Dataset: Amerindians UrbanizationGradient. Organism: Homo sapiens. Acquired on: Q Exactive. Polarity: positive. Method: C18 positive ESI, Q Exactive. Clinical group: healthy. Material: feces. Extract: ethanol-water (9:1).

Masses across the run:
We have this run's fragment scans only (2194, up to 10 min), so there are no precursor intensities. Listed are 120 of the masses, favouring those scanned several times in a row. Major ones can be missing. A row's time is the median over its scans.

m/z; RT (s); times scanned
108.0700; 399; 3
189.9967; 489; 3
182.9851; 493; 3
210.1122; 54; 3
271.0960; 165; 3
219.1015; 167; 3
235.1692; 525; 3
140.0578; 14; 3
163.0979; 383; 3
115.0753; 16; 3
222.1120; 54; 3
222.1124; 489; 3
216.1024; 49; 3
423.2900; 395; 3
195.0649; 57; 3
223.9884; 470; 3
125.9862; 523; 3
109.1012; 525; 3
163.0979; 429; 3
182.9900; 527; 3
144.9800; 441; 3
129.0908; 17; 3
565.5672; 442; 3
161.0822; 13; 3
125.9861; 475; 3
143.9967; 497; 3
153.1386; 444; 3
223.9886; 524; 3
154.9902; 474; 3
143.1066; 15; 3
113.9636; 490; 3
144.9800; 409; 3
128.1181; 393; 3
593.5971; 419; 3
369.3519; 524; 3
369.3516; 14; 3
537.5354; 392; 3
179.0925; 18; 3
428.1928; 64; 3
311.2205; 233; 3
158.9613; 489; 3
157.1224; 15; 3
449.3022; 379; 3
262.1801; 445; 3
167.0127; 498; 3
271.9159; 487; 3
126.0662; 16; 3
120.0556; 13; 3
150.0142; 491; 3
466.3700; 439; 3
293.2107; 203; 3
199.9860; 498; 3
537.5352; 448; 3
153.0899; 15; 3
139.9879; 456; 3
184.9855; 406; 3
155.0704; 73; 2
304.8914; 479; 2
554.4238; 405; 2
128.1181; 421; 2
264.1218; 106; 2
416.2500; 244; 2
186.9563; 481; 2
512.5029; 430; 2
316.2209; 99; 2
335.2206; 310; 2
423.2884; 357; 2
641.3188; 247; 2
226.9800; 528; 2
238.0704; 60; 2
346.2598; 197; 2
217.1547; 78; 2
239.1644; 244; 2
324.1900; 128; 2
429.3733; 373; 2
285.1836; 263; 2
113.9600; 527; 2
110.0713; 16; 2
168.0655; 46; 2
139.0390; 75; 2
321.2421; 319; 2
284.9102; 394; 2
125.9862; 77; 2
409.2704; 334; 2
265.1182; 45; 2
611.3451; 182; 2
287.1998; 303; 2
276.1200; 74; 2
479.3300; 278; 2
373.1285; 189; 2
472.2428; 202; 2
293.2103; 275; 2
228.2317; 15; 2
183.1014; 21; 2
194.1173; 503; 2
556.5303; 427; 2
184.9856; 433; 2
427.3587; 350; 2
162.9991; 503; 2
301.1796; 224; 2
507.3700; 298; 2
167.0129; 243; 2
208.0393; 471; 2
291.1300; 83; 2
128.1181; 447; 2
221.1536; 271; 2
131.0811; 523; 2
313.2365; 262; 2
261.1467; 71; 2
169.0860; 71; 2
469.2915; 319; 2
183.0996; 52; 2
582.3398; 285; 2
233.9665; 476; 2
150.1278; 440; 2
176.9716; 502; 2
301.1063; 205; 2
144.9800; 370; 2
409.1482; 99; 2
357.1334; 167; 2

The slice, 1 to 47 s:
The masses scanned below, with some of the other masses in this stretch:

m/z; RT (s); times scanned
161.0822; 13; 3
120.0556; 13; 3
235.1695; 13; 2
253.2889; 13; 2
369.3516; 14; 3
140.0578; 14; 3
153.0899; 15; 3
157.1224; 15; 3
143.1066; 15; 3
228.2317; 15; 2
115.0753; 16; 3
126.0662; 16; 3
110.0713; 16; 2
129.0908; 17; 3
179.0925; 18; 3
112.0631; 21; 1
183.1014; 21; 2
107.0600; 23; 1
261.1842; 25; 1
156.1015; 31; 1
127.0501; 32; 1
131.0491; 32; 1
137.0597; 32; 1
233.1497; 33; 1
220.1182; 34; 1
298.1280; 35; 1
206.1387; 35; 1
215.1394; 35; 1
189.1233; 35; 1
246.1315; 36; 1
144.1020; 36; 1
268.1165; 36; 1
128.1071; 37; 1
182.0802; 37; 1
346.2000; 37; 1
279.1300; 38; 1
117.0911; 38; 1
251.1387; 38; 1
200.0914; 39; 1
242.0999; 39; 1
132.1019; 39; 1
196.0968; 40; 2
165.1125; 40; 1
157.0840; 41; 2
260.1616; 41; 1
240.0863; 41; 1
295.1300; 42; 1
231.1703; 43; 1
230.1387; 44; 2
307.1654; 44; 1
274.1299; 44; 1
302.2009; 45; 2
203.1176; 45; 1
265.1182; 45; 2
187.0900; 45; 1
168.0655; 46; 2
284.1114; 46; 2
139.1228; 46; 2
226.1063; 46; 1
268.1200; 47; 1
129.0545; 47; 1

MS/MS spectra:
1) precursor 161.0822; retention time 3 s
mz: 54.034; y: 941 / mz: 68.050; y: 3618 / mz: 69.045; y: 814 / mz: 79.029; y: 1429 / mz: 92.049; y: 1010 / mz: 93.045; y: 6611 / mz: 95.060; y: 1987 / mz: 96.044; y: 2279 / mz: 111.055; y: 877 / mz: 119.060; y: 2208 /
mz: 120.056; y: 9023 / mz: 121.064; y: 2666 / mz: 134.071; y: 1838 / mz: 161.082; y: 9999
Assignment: Ion formula C8H9N4+; adduct and structure open. (p = 1.00).
Annotated peaks:
- m/z 161.082 C8H9N4+ precursor
- m/z 134.071 C7H8N3+
- m/z 121.064 C6H7N3+•
- m/z 120.056 C6H6N3+
- m/z 119.060 C7H7N2+
- m/z 95.060 C5H7N2+
- m/z 93.045 C5H5N2+
- m/z 92.049 C6H6N+
- m/z 79.029 C4H3N2+
- m/z 69.045 C3H5N2+
- m/z 68.050 C4H6N+
- m/z 54.034 C3H4N+

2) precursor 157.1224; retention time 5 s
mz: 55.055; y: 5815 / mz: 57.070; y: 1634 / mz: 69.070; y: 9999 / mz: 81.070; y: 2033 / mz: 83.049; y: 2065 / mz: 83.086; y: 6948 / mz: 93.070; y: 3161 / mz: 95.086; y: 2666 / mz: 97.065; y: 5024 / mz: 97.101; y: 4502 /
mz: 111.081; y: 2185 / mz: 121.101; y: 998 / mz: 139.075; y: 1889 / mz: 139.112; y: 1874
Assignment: Ion C9H17O2+, likely [M+H]+ of C9H16O2; structure open. (p = 0.97).
Chance of each structure for C9H16O2 [M+H]+:
- Hept-trans-2-en-1-yl acetate, CCCCC=CCOC(C)=O 0.07
- hex-2-en-1-yl propanoate, CCCC=CCOC(=O)CC 0.06
- Delta-nonalactone, CCCCC1CCCC(=O)O1 0.04
- Allyl hexanoate, C=CCOC(=O)CCCCC 0.03
- something else 0.80
Annotated peaks:
- m/z 139.112 C9H15O+
- m/z 111.081 C7H11O+
- m/z 97.101 C7H13+
- m/z 97.065 C6H9O+
- m/z 95.086 C7H11+
- m/z 93.070 C7H9+
- m/z 83.086 C6H11+
- m/z 83.049 C5H7O+
- m/z 81.070 C6H9+
- m/z 69.070 C5H9+
- m/z 57.070 C4H9+
- m/z 55.055 C4H7+

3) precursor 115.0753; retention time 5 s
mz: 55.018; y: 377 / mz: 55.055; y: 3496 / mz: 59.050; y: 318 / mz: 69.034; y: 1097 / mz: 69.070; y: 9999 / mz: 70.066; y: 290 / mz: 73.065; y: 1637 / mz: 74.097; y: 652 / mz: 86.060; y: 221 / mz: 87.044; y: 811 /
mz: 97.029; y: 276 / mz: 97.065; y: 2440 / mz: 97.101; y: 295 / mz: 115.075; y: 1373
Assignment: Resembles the [M+H]+ spectrum of Mevalolactone (CC1(O)CCOC(=O)C1, m/z 131.0703); the precursor differs by -O. That gives C6H10O2 ([M+H]+). Suggests one oxygen fewer (a deoxy form).
Annotated peaks:
- m/z 115.075 C6H11O2+ precursor
- m/z 97.065 C6H9O+
- m/z 87.044 C4H7O2+
- m/z 73.065 C4H9O+
- m/z 69.070 C5H9+
- m/z 69.034 C4H5O+
- m/z 59.050 C3H7O+
- m/z 55.055 C4H7+

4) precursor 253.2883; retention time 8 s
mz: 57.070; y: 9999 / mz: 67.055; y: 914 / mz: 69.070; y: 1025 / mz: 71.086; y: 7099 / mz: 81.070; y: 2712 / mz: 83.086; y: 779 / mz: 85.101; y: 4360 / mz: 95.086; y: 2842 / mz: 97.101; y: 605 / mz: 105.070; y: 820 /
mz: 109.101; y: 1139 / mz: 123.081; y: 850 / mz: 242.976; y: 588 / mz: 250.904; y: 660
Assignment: Ion formula C18H37+; adduct and structure open. (p = 1.00).
Annotated peaks:
- m/z 97.101 C7H13+
- m/z 85.101 C6H13+
- m/z 83.086 C6H11+
- m/z 71.086 C5H11+
- m/z 69.070 C5H9+
- m/z 57.070 C4H9+

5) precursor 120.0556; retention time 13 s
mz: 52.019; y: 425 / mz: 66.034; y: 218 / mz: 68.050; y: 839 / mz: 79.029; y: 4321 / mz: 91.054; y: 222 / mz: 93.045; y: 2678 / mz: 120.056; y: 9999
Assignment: Ion formula C6H6N3+; adduct and structure open. (p = 1.00).
Annotated peaks:
- m/z 120.056 C6H6N3+ precursor
- m/z 93.045 C5H5N2+
- m/z 79.029 C4H3N2+
- m/z 66.034 C4H4N+
- m/z 52.019 C3H2N+

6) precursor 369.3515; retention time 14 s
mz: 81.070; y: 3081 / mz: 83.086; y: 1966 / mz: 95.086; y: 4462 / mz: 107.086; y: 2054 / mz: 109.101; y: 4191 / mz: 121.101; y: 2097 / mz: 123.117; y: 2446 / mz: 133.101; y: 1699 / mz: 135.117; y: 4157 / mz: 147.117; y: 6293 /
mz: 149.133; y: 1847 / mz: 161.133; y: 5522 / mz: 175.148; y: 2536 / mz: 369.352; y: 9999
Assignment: Ion formula C27H45+; adduct and structure open. (p = 1.00).
Annotated peaks:
- m/z 369.352 C27H45+ precursor
- m/z 175.148 C13H19+
- m/z 161.133 C12H17+
- m/z 149.133 C11H17+
- m/z 147.117 C11H15+
- m/z 135.117 C10H15+
- m/z 133.101 C10H13+
- m/z 123.117 C9H15+
- m/z 109.101 C8H13+
- m/z 107.086 C8H11+
- m/z 95.086 C7H11+
- m/z 83.086 C6H11+
- m/z 81.070 C6H9+

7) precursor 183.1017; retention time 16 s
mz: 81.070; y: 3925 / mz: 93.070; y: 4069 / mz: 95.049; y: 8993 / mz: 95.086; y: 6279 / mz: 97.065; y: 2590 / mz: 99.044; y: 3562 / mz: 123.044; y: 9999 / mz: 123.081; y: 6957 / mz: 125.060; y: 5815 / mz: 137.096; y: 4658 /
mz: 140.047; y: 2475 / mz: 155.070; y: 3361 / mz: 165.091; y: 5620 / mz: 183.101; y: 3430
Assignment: Ion formula C10H15O3+; adduct and structure open. (p = 1.00).
Annotated peaks:
- m/z 183.101 C10H15O3+ precursor
- m/z 165.091 C10H13O2+
- m/z 155.070 C8H11O3+
- m/z 140.047 C7H8O3+•
- m/z 137.096 C9H13O+
- m/z 125.060 C7H9O2+
- m/z 123.081 C8H11O+
- m/z 123.044 C7H7O2+
- m/z 99.044 C5H7O2+
- m/z 97.065 C6H9O+
- m/z 95.086 C7H11+
- m/z 95.049 C6H7O+
- m/z 93.070 C7H9+
- m/z 81.070 C6H9+

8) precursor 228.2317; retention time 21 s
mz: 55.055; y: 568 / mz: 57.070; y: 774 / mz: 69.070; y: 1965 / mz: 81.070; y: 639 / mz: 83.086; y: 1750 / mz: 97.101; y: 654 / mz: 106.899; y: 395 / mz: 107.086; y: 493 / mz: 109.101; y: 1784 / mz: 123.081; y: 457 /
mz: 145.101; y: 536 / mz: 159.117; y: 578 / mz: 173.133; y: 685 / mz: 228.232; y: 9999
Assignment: Ion formula C14H30NO+; adduct and structure open. (p = 0.95).
Annotated peaks:
- m/z 228.232 C14H30NO+ precursor
- m/z 109.101 C8H13+
- m/z 107.086 C8H11+
- m/z 97.101 C7H13+
- m/z 83.086 C6H11+
- m/z 81.070 C6H9+
- m/z 69.070 C5H9+
- m/z 57.070 C4H9+
- m/z 55.055 C4H7+

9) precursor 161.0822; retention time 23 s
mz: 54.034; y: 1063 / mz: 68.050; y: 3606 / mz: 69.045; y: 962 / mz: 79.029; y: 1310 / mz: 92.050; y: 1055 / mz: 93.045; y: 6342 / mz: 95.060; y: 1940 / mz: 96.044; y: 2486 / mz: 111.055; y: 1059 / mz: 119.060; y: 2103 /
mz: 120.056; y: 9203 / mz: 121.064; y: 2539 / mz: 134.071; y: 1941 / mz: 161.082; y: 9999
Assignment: Ion formula C8H9N4+; adduct and structure open. (p = 1.00).
Annotated peaks:
- m/z 161.082 C8H9N4+ precursor
- m/z 134.071 C7H8N3+
- m/z 121.064 C6H7N3+•
- m/z 120.056 C6H6N3+
- m/z 119.060 C7H7N2+
- m/z 95.060 C5H7N2+
- m/z 93.045 C5H5N2+
- m/z 92.050 C6H6N+
- m/z 79.029 C4H3N2+
- m/z 69.045 C3H5N2+
- m/z 68.050 C4H6N+
- m/z 54.034 C3H4N+

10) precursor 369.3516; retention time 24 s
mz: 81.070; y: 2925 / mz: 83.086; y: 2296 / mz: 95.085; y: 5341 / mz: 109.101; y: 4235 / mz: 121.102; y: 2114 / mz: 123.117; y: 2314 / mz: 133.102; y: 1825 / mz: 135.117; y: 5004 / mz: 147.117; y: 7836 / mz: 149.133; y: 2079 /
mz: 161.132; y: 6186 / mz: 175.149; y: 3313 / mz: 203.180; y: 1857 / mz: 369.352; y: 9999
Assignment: Ion formula C27H45+; adduct and structure open. (p = 1.00). Class: Steroids and steroid derivatives.
Annotated peaks:
- m/z 369.352 C27H45+ precursor
- m/z 203.180 C15H23+
- m/z 175.149 C13H19+
- m/z 161.132 C12H17+
- m/z 149.133 C11H17+
- m/z 147.117 C11H15+
- m/z 135.117 C10H15+
- m/z 133.102 C10H13+
- m/z 123.117 C9H15+
- m/z 109.101 C8H13+
- m/z 95.085 C7H11+
- m/z 83.086 C6H11+
- m/z 81.070 C6H9+

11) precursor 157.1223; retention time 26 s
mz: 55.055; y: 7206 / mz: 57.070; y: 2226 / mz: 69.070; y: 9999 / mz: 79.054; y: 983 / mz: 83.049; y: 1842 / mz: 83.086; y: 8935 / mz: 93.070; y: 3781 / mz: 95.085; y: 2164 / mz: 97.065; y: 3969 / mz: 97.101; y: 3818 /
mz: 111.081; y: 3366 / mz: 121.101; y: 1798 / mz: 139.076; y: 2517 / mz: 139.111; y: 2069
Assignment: Ion C9H17O2+, likely [M+H]+ of C9H16O2; structure open. (p = 0.97).
Chance of each structure for C9H16O2 [M+H]+:
- Hept-trans-2-en-1-yl acetate, CCCCC=CCOC(C)=O 0.07
- hex-2-en-1-yl propanoate, CCCC=CCOC(=O)CC 0.06
- Delta-nonalactone, CCCCC1CCCC(=O)O1 0.04
- Allyl hexanoate, C=CCOC(=O)CCCCC 0.03
- something else 0.80
Annotated peaks:
- m/z 139.111 C9H15O+
- m/z 111.081 C7H11O+
- m/z 97.101 C7H13+
- m/z 97.065 C6H9O+
- m/z 95.085 C7H11+
- m/z 93.070 C7H9+
- m/z 83.086 C6H11+
- m/z 83.049 C5H7O+
- m/z 79.054 C6H7+
- m/z 69.070 C5H9+
- m/z 57.070 C4H9+
- m/z 55.055 C4H7+

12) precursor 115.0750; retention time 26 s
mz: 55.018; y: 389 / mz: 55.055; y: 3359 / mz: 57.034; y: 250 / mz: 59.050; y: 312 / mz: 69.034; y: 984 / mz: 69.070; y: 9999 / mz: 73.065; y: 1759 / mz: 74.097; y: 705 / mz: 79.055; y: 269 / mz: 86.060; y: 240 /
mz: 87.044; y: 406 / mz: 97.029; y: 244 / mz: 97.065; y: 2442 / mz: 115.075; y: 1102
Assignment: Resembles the [M+H]+ spectrum of Mevalolactone (CC1(O)CCOC(=O)C1, m/z 131.0703); the precursor differs by -O. That gives C6H10O2 ([M+H]+). Most simply one oxygen fewer (a deoxy form), position undetermined. The formula is firmer than the structure.
Annotated peaks:
- m/z 115.075 C6H11O2+ precursor
- m/z 97.065 C6H9O+
- m/z 87.044 C4H7O2+
- m/z 79.055 C6H7+
- m/z 73.065 C4H9O+
- m/z 69.070 C5H9+
- m/z 69.034 C4H5O+
- m/z 59.050 C3H7O+
- m/z 55.055 C4H7+

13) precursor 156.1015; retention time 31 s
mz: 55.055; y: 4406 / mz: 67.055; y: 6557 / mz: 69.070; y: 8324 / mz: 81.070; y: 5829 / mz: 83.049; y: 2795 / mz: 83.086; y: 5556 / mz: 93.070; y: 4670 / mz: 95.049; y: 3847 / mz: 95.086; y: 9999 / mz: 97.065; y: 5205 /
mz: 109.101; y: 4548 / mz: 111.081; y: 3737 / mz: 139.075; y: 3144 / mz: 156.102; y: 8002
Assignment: Ion formula C8H14NO2+; adduct and structure open. (p = 0.99).
Annotated peaks:
- m/z 156.102 C8H14NO2+ precursor
- m/z 139.075 C8H11O2+
- m/z 111.081 C7H11O+
- m/z 97.065 C6H9O+
- m/z 95.086 C7H11+
- m/z 95.049 C6H7O+
- m/z 93.070 C7H9+
- m/z 83.086 C6H11+
- m/z 83.049 C5H7O+
- m/z 81.070 C6H9+
- m/z 69.070 C5H9+
- m/z 67.055 C5H7+
- m/z 55.055 C4H7+

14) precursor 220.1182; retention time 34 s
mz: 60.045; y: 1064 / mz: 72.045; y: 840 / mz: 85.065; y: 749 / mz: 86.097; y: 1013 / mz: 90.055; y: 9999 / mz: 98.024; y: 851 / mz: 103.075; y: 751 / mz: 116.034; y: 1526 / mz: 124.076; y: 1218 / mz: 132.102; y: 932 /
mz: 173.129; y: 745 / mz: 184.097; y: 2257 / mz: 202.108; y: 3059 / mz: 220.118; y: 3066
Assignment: Neutral formula C9H17NO5 ([M+H]+); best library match pantothenic acid, SMILES CC(C)(CO)C(O)C(=O)NCCC(=O)O. Belongs to Organic oxygen compounds / Organooxygen compounds.
Annotated peaks:
- m/z 220.118 C9H18NO5+ precursor
- m/z 202.108 C9H16NO4+
- m/z 184.097 C9H14NO3+
- m/z 124.076 C7H10NO+
- m/z 116.034 C4H6NO3+ (piece *C(=O)NCCC(=O)O)
- m/z 103.075 C5H11O2+ (piece *C(O)C(C)(C)CO)
- m/z 98.024 C4H4NO2+
- m/z 90.055 C3H8NO2+
- m/z 86.097 C5H12N+
- m/z 85.065 C5H9O+
- m/z 72.045 C3H6NO+

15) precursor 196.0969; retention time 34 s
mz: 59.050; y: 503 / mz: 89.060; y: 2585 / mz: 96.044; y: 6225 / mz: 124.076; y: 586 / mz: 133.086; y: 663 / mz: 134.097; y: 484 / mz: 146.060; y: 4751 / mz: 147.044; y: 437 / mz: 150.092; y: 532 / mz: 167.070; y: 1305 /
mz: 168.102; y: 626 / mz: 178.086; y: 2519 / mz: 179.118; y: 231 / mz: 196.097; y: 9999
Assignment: Ion C10H14NO3+, likely [M+H]+ of C10H13NO3; structure open. (p = 0.82).
Annotated peaks:
- m/z 196.097 C10H14NO3+ precursor
- m/z 178.086 C10H12NO2+
- m/z 168.102 C9H14NO2+
- m/z 167.070 C9H11O3+
- m/z 150.092 C9H12NO+
- m/z 147.044 C9H7O2+
- m/z 146.060 C9H8NO+
- m/z 134.097 C9H12N+
- m/z 124.076 C7H10NO+
- m/z 96.044 C5H6NO+
- m/z 89.060 C4H9O2+
- m/z 59.050 C3H7O+

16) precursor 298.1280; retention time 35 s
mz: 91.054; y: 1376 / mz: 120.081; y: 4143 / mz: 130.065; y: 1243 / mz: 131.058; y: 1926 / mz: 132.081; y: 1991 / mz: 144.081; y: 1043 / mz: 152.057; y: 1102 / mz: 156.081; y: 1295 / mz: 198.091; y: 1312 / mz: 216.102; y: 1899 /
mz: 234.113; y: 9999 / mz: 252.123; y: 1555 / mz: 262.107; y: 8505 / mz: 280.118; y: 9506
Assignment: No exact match. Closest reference: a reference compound, O=CC(NC(Cc1ccccc1)C(=O)O)C(O)C(O)C(O)CO ([M+H]+ 328.1391), shifted by -30.0106 (-CH2O). Ion C14H20NO6+, neutral C14H19NO6. The link is tentative.
Annotated peaks:
- m/z 280.118 C14H18NO5+
- m/z 262.107 C14H16NO4+
- m/z 252.123 C13H18NO4+
- m/z 234.113 C13H16NO3+
- m/z 216.102 C13H14NO2+
- m/z 198.091 C13H12NO+
- m/z 156.081 C11H10N+
- m/z 144.081 C10H10N+
- m/z 132.081 C9H10N+
- m/z 130.065 C9H8N+
- m/z 120.081 C8H10N+
- m/z 91.054 C7H7+

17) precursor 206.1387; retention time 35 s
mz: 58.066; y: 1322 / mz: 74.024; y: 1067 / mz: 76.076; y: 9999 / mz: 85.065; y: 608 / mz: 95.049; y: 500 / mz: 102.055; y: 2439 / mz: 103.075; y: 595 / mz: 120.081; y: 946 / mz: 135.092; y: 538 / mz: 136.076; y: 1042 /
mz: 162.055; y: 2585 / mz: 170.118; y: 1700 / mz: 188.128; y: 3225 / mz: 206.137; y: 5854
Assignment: [M+H]+ of C9H19NO4. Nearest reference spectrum Dexpanthenol, CC(C)(CO)C(O)C(=O)NCCCO; the fit is partial, so an isomer is as likely. Compound class: Lipids and lipid-like molecules / Fatty Acyls.
Annotated peaks:
- m/z 206.137 C9H20NO4+ precursor
- m/z 188.128 C9H18NO3+
- m/z 170.118 C9H16NO2+
- m/z 103.075 C5H11O2+
- m/z 102.055 C4H8NO2+
- m/z 95.049 C6H7O+
- m/z 85.065 C5H9O+
- m/z 76.076 C3H10NO+
- m/z 74.024 C2H4NO2+
- m/z 58.066 C3H8N+

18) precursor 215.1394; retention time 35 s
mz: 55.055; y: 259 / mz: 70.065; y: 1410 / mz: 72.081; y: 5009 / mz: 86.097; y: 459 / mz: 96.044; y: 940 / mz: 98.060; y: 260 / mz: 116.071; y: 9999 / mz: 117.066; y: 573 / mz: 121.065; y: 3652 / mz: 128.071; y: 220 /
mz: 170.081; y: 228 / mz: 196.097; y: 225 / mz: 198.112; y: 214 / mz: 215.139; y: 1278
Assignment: Ion formula C10H19N2O3+; adduct and structure open. (p = 1.00). Class: Carboxylic acids and derivatives. Possibly formed in the source.
Annotated peaks:
- m/z 215.139 C10H19N2O3+ precursor
- m/z 121.065 C8H9O+
- m/z 117.066 C4H9N2O2+
- m/z 116.071 C5H10NO2+
- m/z 96.044 C5H6NO+
- m/z 86.097 C5H12N+
- m/z 72.081 C4H10N+
- m/z 70.065 C4H8N+

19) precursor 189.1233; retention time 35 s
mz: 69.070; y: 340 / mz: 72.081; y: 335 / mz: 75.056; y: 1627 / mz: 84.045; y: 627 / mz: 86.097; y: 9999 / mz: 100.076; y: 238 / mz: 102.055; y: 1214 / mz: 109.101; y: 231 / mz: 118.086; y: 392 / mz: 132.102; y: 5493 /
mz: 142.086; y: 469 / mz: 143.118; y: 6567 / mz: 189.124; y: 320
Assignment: Ion C8H17N2O3+, likely [M+H]+ of C8H16N2O3; structure open. (p = 0.95). Class: Carboxylic acids and derivatives.
Chance of each structure for C8H16N2O3 [M+H]+:
- Gly-Ile, CCC(C)C(NC(=O)CN)C(=O)O 0.15
- Gly-Leu, CC(C)CC(NC(=O)CN)C(=O)O 0.12
- something else 0.73
Annotated peaks:
- m/z 189.124 C8H17N2O3+ precursor
- m/z 143.118 C7H15N2O+
- m/z 142.086 C7H12NO2+
- m/z 132.102 C6H14NO2+
- m/z 102.055 C4H8NO2+
- m/z 86.097 C5H12N+
- m/z 84.045 C4H6NO+
- m/z 75.056 C2H7N2O+

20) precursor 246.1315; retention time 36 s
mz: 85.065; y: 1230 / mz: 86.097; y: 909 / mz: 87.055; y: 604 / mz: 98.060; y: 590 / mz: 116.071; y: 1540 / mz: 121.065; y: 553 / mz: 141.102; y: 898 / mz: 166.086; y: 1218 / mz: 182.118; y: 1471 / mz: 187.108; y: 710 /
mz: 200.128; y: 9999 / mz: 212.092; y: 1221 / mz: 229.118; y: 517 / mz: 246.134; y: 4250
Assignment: Ion C11H20NO5+, likely [M+H]+ of C11H19NO5; structure open. (p = 0.97).
Annotated peaks:
- m/z 246.134 C11H20NO5+ precursor
- m/z 212.092 C10H14NO4+
- m/z 200.128 C10H18NO3+
- m/z 182.118 C10H16NO2+
- m/z 166.086 C9H12NO2+
- m/z 121.065 C8H9O+
- m/z 116.071 C5H10NO2+
- m/z 98.060 C5H8NO+
- m/z 86.097 C5H12N+
- m/z 85.065 C5H9O+

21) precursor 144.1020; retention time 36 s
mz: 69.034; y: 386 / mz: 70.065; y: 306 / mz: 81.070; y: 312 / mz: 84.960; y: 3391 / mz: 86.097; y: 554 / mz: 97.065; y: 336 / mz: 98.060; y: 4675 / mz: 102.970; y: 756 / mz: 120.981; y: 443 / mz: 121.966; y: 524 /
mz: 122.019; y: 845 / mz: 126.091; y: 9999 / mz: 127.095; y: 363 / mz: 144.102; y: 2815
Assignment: Ion formula C7H14NO2+; adduct and structure open. (p = 0.97).
Annotated peaks:
- m/z 144.102 C7H14NO2+ precursor
- m/z 126.091 C7H12NO+
- m/z 98.060 C5H8NO+
- m/z 86.097 C5H12N+

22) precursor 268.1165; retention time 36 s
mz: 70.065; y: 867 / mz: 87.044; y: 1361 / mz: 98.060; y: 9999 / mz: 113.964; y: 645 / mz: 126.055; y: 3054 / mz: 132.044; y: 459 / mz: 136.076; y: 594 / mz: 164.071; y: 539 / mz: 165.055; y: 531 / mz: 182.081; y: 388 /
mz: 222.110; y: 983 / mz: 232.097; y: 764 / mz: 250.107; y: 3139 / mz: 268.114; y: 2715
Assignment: Ion C13H18NO5+, likely [M+H]+ of C13H17NO5; structure open. (p = 0.92).
Chance of each structure for C13H17NO5 [M+H]+:
- COc1cc(C(=O)CNCCCC(=O)O)ccc1O (in silico) 0.12
- something else 0.88
Annotated peaks:
- m/z 250.107 C13H16NO4+
- m/z 232.097 C13H14NO3+
- m/z 165.055 C9H9O3+
- m/z 164.071 C9H10NO2+
- m/z 136.076 C8H10NO+
- m/z 132.044 C8H6NO+
- m/z 126.055 C6H8NO2+
- m/z 98.060 C5H8NO+
- m/z 87.044 C4H7O2+
- m/z 70.065 C4H8N+

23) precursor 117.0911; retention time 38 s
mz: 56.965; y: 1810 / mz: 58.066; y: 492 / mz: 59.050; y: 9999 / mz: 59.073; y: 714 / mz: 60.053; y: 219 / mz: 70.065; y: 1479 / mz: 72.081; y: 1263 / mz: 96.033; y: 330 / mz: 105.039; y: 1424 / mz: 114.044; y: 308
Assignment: The ion at 59.050 would be the monomer if this is a proton-bound dimer. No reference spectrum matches. No formula scored well. Small ions: 72.081 C4H10N+, 70.065 C4H8N+, 59.050 C3H7O+.

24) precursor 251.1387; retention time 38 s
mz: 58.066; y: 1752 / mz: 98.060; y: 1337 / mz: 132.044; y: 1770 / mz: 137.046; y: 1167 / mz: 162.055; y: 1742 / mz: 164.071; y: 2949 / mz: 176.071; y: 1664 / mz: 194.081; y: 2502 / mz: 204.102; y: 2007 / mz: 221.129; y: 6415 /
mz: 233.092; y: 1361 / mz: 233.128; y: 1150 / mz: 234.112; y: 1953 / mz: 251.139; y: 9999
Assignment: Ion formula probably C13H19N2O3+. (p = 0.79).
Annotated peaks:
- m/z 251.139 C13H19N2O3+ precursor
- m/z 234.112 C13H16NO3+
- m/z 233.128 C13H17N2O2+
- m/z 221.129 C12H17N2O2+
- m/z 204.102 C12H14NO2+
- m/z 194.081 C10H12NO3+
- m/z 176.071 C10H10NO2+
- m/z 164.071 C9H10NO2+
- m/z 162.055 C9H8NO2+
- m/z 132.044 C8H6NO+
- m/z 98.060 C5H8NO+
- m/z 58.066 C3H8N+

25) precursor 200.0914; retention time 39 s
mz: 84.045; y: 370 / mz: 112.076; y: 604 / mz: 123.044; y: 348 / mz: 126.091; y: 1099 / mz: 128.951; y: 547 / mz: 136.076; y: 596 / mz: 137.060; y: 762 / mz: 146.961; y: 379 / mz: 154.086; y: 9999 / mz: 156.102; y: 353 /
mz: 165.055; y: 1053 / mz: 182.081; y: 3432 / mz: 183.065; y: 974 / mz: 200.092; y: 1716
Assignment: Ion formula probably C9H14NO4+. (p = 0.89).
Annotated peaks:
- m/z 200.092 C9H14NO4+ precursor
- m/z 183.065 C9H11O4+
- m/z 182.081 C9H12NO3+
- m/z 165.055 C9H9O3+
- m/z 154.086 C8H12NO2+
- m/z 137.060 C8H9O2+
- m/z 136.076 C8H10NO+
- m/z 126.091 C7H12NO+
- m/z 112.076 C6H10NO+

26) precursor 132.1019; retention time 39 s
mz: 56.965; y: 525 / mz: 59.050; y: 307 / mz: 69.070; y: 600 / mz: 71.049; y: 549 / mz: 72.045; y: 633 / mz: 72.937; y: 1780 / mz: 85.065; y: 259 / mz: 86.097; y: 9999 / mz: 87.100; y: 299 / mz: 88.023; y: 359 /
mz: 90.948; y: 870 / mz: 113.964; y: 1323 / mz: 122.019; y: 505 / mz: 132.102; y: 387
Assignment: Ion C6H14NO2+, likely [M+H]+ of C6H13NO2; structure open. (p = 0.96). Class: Carboxylic acids and derivatives.
Chance of each structure for C6H13NO2 [M+H]+:
- Leucine, CC(C)CC(N)C(=O)O 0.14
- Isoleucine, CCC(C)C(N)C(=O)O 0.12
- Norleucine, CCCCC(N)C(=O)O 0.05
- something else 0.69
Annotated peaks:
- m/z 132.102 C6H14NO2+ precursor
- m/z 86.097 C5H12N+
- m/z 72.045 C3H6NO+
- m/z 71.049 C4H7O+
- m/z 69.070 C5H9+

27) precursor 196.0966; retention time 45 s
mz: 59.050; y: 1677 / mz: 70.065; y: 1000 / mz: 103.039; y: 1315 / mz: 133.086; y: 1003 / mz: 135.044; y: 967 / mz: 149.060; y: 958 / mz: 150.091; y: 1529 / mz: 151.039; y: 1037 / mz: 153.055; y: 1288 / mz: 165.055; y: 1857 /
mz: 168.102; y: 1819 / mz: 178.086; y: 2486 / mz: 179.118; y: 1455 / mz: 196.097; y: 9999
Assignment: Ion formula C10H14NO3+; adduct and structure open. (p = 0.99).
Annotated peaks:
- m/z 196.097 C10H14NO3+ precursor
- m/z 178.086 C10H12NO2+
- m/z 168.102 C9H14NO2+
- m/z 165.055 C9H9O3+
- m/z 153.055 C8H9O3+
- m/z 151.039 C8H7O3+
- m/z 150.091 C9H12NO+
- m/z 149.060 C9H9O2+
- m/z 135.044 C8H7O2+
- m/z 103.039 C4H7O3+
- m/z 70.065 C4H8N+
- m/z 59.050 C3H7O+

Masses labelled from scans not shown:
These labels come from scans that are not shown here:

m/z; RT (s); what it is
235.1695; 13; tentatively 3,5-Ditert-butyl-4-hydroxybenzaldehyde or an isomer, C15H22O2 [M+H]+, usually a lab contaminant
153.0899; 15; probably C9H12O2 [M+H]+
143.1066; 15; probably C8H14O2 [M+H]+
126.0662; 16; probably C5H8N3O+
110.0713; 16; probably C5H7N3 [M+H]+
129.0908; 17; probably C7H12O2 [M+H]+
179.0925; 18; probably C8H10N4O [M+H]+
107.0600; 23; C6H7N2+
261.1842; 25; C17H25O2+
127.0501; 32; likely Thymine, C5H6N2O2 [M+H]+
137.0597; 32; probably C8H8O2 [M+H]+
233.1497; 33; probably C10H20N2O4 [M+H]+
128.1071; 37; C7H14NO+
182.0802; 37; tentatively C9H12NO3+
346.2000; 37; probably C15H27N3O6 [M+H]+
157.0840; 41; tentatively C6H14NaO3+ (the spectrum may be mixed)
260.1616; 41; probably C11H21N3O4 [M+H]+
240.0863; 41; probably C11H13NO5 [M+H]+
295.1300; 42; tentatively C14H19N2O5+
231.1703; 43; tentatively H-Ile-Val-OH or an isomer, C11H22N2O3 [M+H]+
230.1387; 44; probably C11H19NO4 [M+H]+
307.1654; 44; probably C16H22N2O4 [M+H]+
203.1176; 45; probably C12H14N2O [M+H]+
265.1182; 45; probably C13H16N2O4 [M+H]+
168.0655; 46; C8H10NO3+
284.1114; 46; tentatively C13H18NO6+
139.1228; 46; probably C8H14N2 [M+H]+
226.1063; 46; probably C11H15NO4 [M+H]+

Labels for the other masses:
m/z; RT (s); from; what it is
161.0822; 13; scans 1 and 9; C8H9N4+
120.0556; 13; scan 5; C6H6N3+
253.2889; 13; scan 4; C18H37+
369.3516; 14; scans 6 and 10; C27H45+
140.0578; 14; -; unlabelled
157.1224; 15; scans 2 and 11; probably C9H16O2 [M+H]+
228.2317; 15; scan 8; C14H30NO+
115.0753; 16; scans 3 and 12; probably C6H10O2 [M+H]+
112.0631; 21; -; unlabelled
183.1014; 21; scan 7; C10H15O3+
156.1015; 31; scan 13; C8H14NO2+
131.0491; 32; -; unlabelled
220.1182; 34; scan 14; putatively pantothenic acid, C9H17NO5 [M+H]+
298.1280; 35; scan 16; probably C14H19NO6 [M+H]+
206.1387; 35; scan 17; tentatively Dexpanthenol or an isomer, C9H19NO4 [M+H]+
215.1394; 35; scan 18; C10H19N2O3+
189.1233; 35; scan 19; probably C8H16N2O3 [M+H]+
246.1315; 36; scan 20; probably C11H19NO5 [M+H]+
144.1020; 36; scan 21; C7H14NO2+
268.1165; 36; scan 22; probably C13H17NO5 [M+H]+
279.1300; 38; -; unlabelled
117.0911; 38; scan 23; unlabelled
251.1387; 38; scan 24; tentatively C13H19N2O3+
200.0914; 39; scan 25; tentatively C9H14NO4+
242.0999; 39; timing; probably [M+Na]+ of the molecule that gives 220.1182 (putatively pantothenic acid)
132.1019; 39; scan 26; probably C6H13NO2 [M+H]+
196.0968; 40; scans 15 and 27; probably C10H13NO3 [M+H]+
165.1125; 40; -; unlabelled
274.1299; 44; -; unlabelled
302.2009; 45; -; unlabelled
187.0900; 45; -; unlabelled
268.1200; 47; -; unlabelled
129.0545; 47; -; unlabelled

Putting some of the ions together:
- At 34 s, 2 masses probably come from one molecule, putatively pantothenic acid (C9H17NO5): 220.1182 [M+H]+ and 242.0999 [M+Na]+.